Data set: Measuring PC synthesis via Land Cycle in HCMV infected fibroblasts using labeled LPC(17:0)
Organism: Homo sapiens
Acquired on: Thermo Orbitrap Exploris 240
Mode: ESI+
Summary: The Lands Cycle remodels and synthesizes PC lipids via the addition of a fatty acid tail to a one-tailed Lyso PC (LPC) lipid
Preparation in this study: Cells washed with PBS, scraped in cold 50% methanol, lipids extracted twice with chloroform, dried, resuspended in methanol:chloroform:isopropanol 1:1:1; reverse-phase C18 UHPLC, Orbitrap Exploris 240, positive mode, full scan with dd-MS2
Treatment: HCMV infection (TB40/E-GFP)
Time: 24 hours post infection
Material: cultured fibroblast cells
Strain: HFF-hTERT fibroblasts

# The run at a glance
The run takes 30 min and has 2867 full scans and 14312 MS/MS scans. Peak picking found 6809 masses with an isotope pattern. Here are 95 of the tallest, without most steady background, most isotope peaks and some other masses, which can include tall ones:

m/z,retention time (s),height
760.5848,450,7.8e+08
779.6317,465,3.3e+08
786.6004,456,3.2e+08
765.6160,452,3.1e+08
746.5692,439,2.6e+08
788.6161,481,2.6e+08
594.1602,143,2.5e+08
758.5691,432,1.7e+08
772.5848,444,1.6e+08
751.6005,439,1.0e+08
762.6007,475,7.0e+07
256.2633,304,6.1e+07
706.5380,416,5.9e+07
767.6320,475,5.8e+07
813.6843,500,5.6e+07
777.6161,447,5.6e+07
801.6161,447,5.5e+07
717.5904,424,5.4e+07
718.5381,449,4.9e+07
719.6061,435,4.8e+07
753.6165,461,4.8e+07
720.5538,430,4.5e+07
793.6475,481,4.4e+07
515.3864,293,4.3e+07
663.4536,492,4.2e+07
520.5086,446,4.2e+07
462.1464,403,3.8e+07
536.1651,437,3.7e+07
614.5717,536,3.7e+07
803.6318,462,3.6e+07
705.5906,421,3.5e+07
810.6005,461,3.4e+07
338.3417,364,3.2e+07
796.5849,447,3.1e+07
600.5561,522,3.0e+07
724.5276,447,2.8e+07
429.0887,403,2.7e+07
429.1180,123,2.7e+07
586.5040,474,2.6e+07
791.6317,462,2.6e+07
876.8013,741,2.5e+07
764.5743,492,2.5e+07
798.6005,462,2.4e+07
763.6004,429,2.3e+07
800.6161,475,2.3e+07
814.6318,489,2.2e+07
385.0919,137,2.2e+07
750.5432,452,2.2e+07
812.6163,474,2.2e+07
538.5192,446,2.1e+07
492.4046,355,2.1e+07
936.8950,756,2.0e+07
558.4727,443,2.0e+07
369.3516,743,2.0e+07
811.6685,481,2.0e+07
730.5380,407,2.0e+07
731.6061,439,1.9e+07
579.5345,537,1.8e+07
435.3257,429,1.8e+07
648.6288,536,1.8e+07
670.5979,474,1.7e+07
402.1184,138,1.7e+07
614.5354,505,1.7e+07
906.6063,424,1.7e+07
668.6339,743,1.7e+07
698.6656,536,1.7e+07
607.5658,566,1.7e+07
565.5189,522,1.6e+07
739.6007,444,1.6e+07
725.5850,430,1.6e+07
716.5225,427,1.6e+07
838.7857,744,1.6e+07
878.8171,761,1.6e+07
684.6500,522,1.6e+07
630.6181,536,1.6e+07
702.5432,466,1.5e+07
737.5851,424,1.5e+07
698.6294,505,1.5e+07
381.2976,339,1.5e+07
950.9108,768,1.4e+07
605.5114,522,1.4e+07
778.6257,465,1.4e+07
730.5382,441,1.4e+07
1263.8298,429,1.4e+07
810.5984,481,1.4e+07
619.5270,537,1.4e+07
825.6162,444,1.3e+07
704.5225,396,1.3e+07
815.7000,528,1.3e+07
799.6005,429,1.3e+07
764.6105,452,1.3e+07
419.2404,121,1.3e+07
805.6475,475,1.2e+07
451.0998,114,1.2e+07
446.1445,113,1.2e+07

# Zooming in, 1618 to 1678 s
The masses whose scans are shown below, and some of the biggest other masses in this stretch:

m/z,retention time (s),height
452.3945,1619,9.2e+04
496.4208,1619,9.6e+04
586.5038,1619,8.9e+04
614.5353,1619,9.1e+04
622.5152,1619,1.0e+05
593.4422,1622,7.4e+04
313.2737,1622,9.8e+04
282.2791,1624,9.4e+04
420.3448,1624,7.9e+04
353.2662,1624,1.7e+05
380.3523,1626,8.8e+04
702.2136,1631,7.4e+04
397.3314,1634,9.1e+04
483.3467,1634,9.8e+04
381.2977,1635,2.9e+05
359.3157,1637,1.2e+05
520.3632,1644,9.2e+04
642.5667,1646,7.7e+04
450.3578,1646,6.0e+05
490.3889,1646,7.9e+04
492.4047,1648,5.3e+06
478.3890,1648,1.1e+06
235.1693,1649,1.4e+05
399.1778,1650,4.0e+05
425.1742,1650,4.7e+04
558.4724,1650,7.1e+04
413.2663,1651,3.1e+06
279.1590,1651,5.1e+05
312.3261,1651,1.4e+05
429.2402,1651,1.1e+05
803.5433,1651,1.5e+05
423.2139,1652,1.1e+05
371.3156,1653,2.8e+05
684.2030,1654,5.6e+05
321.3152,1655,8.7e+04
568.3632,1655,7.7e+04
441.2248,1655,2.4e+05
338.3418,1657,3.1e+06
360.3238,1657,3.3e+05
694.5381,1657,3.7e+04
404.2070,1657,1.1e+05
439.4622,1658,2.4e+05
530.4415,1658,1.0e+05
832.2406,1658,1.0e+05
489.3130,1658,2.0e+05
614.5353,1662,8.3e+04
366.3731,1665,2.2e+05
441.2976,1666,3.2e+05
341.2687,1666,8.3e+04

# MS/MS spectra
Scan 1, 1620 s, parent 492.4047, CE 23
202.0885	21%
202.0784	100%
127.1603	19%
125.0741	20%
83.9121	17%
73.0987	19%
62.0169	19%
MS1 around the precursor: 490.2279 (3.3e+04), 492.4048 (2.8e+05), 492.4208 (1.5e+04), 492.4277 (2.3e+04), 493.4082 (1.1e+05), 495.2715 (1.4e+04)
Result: Tentative composition C30H54NO4+. A better scan would help confirm this. Some main peaks are unassigned, so the spectrum may be mixed.

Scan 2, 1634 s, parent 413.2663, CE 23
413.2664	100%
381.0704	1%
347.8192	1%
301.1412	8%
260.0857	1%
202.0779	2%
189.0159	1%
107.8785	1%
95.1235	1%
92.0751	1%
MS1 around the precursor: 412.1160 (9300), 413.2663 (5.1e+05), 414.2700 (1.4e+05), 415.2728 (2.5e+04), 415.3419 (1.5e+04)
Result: Tentatively Dioctyl Phthalate, CCCCCCCCOC(=O)c1ccccc1C(=O)OCCCCCCCC or a related isomer (C24H38O4, [M+Na]+).
Annotated peaks:
- 189.0159 = C8H6NaO4+
- 301.1412 = C16H22NaO4+
- 413.2664 = precursor

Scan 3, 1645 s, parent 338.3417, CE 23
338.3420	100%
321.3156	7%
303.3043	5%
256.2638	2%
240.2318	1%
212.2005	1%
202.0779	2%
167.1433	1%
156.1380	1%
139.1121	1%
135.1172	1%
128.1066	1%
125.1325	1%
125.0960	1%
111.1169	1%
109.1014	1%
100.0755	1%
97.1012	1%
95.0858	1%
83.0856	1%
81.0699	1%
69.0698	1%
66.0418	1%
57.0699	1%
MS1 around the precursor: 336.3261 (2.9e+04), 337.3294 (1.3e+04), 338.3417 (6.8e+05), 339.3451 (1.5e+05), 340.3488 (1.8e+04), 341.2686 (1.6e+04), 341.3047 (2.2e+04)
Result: C22H43NO, [M+H]+: FA 22:1 amide or an isomer (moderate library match).
Annotated peaks:
- 57.0699 = C4H9+
- 69.0698 = C5H9+
- 81.0699 = C6H9+
- 83.0856 = C6H11+
- 95.0858 = C7H11+
- 97.1012 = C7H13+
- 100.0755 = C5H10NO+
- 109.1014 = C8H13+
- 111.1169 = C8H15+
- 135.1172 = C10H15+
- 256.2638 = C16H34NO+ loss of C6H10
- 303.3043 = C22H39+ loss of H2O + NH3
- 321.3156 = C22H41O+ loss of NH3
- 338.3420 = precursor

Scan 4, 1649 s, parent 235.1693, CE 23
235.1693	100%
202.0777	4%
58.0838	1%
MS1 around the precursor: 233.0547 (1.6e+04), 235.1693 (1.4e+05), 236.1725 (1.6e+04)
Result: Tentative composition C15H23O2+. A better scan would help confirm this.

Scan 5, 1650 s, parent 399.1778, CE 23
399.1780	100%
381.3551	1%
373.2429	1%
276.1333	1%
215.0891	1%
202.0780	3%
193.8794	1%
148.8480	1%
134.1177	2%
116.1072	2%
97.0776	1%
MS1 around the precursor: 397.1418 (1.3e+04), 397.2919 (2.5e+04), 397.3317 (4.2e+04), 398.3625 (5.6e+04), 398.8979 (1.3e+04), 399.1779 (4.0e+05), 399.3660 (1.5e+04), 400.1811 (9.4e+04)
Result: Tentative composition C21H28NaO6+. Another ion of the same compound would help confirm this.

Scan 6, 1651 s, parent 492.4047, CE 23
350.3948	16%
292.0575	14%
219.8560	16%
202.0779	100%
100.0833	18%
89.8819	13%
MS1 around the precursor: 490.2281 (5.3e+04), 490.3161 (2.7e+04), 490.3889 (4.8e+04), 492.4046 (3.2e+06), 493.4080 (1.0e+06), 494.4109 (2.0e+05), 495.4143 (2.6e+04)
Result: Tentative composition C30H54NO4+. A better scan would help confirm this.

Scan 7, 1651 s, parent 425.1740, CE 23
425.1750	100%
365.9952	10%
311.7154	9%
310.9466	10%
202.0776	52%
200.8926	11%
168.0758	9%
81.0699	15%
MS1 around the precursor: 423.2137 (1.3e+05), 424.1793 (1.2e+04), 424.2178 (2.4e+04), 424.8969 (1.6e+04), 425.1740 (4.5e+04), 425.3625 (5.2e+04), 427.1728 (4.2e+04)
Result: Ranked ion formulas (unconfirmed): C28H25O4+ 0.12. The spectrum may be mixed.

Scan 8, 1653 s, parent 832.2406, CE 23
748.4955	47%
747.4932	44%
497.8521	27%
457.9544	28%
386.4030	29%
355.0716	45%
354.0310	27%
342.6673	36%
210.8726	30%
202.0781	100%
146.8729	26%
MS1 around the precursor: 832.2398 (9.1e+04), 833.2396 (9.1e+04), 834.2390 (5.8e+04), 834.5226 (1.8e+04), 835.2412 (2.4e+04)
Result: Likely siloxane background ion. A better scan would help confirm this.

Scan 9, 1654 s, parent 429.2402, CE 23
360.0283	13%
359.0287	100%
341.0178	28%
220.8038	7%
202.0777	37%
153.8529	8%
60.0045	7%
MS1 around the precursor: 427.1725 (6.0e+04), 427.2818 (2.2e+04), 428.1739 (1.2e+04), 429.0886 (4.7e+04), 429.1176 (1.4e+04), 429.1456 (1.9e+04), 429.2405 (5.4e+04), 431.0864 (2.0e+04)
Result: This mass peaks at the same time as that of scan 2, and the two masses fit one molecule, C24H38O4, as [M+Na]+ there and [M+K]+ here. From this scan alone: Likely siloxane background ion. The spectrum may be mixed.

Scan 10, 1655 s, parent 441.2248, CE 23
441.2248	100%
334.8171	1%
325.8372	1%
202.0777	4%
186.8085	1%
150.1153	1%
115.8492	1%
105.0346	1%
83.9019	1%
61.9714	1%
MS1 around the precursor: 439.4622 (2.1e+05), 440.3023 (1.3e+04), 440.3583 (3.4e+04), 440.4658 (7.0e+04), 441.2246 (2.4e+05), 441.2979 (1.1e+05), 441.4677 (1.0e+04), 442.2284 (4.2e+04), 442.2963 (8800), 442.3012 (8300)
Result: Tentative composition C24H34NaO6+. Another ion of the same compound would help confirm this.

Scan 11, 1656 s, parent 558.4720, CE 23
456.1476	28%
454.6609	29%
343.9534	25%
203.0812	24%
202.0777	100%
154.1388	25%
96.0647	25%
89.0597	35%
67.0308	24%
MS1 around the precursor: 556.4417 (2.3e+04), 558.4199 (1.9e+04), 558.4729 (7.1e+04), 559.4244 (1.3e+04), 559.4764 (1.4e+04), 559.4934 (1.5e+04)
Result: Tentative composition C32H64NO6+. A better scan would help confirm this.

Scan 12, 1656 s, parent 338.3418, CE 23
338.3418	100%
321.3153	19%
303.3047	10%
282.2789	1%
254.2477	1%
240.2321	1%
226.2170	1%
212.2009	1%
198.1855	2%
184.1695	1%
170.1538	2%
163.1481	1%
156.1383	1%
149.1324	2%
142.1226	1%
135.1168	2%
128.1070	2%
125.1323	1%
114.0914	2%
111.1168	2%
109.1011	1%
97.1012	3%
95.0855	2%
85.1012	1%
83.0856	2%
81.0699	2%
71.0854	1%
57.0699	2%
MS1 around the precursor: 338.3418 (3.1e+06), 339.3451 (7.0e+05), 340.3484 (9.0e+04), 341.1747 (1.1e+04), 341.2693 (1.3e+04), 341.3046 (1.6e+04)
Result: Ion formula C22H44NO+; adduct and structure open. Likely class: Fatty Acyls.
Annotated peaks:
- 57.0699 = C4H9+
- 71.0854 = C5H11+
- 81.0699 = C6H9+
- 83.0856 = C6H11+
- 85.1012 = C6H13+
- 95.0855 = C7H11+
- 97.1012 = C7H13+
- 109.1011 = C8H13+
- 111.1168 = C8H15+
- 114.0914 = C6H12NO+
- 125.1323 = C9H17+
- 128.1070 = C7H14NO+
- 135.1168 = C10H15+
- 142.1226 = C8H16NO+
- 149.1324 = C11H17+
- 156.1383 = C9H18NO+
- 163.1481 = C12H19+
- 170.1538 = C10H20NO+
- 184.1695 = C11H22NO+
- 198.1855 = C12H24NO+
- 212.2009 = C13H26NO+
- 226.2170 = C14H28NO+
- 240.2321 = C15H30NO+ loss of C7H14
- 254.2477 = C16H32NO+ loss of C6H12
- 282.2789 = C18H36NO+ loss of C4H8
- 303.3047 = C22H39+ loss of H2O + NH3
- 321.3153 = C22H41O+ loss of NH3
- 338.3418 = precursor

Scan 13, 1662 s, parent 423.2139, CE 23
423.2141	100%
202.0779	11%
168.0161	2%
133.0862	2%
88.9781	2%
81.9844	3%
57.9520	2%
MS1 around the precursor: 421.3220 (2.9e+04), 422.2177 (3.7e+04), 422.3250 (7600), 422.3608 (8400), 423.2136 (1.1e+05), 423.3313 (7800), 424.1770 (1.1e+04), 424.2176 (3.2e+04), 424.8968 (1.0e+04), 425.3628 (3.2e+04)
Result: Tentative composition C24H32NaO5+. Another ion of the same compound would help confirm this.

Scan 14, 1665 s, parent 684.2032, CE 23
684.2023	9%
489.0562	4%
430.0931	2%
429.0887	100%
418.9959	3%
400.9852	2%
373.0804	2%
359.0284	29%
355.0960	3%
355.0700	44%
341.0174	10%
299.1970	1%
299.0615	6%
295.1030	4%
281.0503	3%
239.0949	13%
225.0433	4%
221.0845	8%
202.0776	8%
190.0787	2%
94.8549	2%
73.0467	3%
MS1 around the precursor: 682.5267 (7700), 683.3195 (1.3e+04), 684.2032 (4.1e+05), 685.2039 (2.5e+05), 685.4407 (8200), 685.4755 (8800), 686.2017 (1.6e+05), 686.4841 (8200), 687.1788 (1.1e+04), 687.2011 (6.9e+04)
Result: Likely siloxane background ion.

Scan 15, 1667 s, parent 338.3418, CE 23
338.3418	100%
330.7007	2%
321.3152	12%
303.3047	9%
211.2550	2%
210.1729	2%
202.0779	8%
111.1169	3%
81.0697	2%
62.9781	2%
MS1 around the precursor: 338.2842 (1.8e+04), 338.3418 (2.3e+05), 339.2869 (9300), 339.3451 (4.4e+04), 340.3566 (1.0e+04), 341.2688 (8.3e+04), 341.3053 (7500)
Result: Ion formula C22H44NO+; adduct and structure open.
Annotated peaks:
- 81.0697 = C6H9+
- 111.1169 = C8H15+
- 303.3047 = C22H39+ loss of H2O + NH3
- 321.3152 = C22H41O+ loss of NH3
- 338.3418 = precursor

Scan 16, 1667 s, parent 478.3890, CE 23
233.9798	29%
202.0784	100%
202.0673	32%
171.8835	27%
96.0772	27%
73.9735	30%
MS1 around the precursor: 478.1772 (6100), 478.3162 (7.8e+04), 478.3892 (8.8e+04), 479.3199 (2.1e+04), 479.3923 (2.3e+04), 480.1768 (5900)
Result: Tentative composition C29H52NO4+.

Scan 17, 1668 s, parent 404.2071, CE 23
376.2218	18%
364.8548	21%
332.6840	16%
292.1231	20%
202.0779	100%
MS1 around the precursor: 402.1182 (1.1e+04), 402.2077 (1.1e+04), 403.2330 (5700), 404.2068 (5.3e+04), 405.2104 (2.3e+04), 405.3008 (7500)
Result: Tentative composition C22H30NO6+. A better scan would help confirm this.

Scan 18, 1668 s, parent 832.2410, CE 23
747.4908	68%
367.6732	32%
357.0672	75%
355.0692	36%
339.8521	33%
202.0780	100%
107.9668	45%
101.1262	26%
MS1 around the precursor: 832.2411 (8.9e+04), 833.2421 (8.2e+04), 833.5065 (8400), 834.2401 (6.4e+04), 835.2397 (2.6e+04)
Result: Likely siloxane background ion. A better scan would help confirm this.

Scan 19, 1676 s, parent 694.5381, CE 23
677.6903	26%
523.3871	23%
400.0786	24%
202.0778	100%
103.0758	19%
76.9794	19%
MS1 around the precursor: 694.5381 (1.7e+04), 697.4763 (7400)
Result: Tentative composition C37H77NO8P+.
Annotated peaks:
- 103.0758 = C5H11O2+

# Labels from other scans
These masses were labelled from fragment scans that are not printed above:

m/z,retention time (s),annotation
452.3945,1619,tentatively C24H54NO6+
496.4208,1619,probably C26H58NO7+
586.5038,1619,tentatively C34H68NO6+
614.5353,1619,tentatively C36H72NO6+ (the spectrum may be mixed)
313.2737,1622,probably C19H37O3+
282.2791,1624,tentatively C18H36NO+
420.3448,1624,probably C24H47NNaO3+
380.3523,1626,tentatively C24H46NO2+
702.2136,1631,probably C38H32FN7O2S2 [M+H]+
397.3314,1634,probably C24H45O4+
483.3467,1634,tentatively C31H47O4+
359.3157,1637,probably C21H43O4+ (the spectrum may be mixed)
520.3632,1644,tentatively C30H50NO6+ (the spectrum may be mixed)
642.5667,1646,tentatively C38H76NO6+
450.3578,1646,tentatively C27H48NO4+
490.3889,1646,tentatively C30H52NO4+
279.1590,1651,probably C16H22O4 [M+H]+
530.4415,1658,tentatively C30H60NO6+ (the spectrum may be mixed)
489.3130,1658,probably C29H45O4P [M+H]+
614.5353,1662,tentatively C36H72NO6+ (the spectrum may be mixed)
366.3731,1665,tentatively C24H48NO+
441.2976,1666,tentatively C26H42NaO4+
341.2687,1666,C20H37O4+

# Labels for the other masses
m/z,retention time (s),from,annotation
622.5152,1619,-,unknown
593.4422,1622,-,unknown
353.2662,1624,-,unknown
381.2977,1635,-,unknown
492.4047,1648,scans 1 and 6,tentatively C30H54NO4+ (the spectrum may be mixed)
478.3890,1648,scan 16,tentatively C29H52NO4+
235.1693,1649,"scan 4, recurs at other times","tentatively C15H23O2+ (perhaps background, or a peak's tail)"
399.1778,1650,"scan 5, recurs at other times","tentatively C21H28NaO6+ (perhaps background, or a peak's tail)"
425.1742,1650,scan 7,unknown
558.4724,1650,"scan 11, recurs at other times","tentatively C32H64NO6+ (perhaps background, or a peak's tail)"
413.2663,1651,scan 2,"tentatively Dioctyl Phthalate or an isomer, C24H38O4 [M+Na]+, usually a lab contaminant"
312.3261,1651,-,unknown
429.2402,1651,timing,"probably [M+K]+ of the molecule that gives 413.2663 (tentatively Dioctyl Phthalate or an isomer), usually a lab contaminant"
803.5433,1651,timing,"probably [2M+Na]+ of the molecule that gives 413.2663 (tentatively Dioctyl Phthalate or an isomer), usually a lab contaminant"
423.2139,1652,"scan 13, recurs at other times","tentatively C24H32NaO5+ (perhaps background, or a peak's tail)"
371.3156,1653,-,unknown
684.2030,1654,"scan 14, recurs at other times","probably a siloxane background ion (perhaps background, or a peak's tail)"
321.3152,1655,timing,"probably [M+H-NH3]+ of the molecule that gives 338.3418 (tentatively FA 22:1 amide or an isomer), usually a lab contaminant"
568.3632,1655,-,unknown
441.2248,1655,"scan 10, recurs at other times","tentatively C24H34NaO6+ (perhaps background, or a peak's tail)"
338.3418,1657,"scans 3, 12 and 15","tentatively FA 22:1 amide or an isomer, C22H43NO [M+H]+, usually a lab contaminant"
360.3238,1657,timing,"probably [M+Na]+ of the molecule that gives 338.3418 (tentatively FA 22:1 amide or an isomer), usually a lab contaminant"
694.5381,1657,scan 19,tentatively C37H77NO8P+
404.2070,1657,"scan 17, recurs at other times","tentatively C22H30NO6+ (perhaps background, or a peak's tail)"
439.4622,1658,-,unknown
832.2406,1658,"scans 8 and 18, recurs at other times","probably a siloxane background ion (perhaps background, or a peak's tail)"

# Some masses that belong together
- At 1651 s, 3 masses probably come from one molecule, tentatively Dioctyl Phthalate or an isomer (C24H38O4), usually a lab contaminant: 413.2663 [M+Na]+, 429.2402 [M+K]+ and 803.5433 [2M+Na]+.
- At 1657 s, 3 masses probably come from one molecule, tentatively FA 22:1 amide or an isomer (C22H43NO), usually a lab contaminant: 338.3418 [M+H]+, 360.3238 [M+Na]+ and 321.3152 [M+H-NH3]+.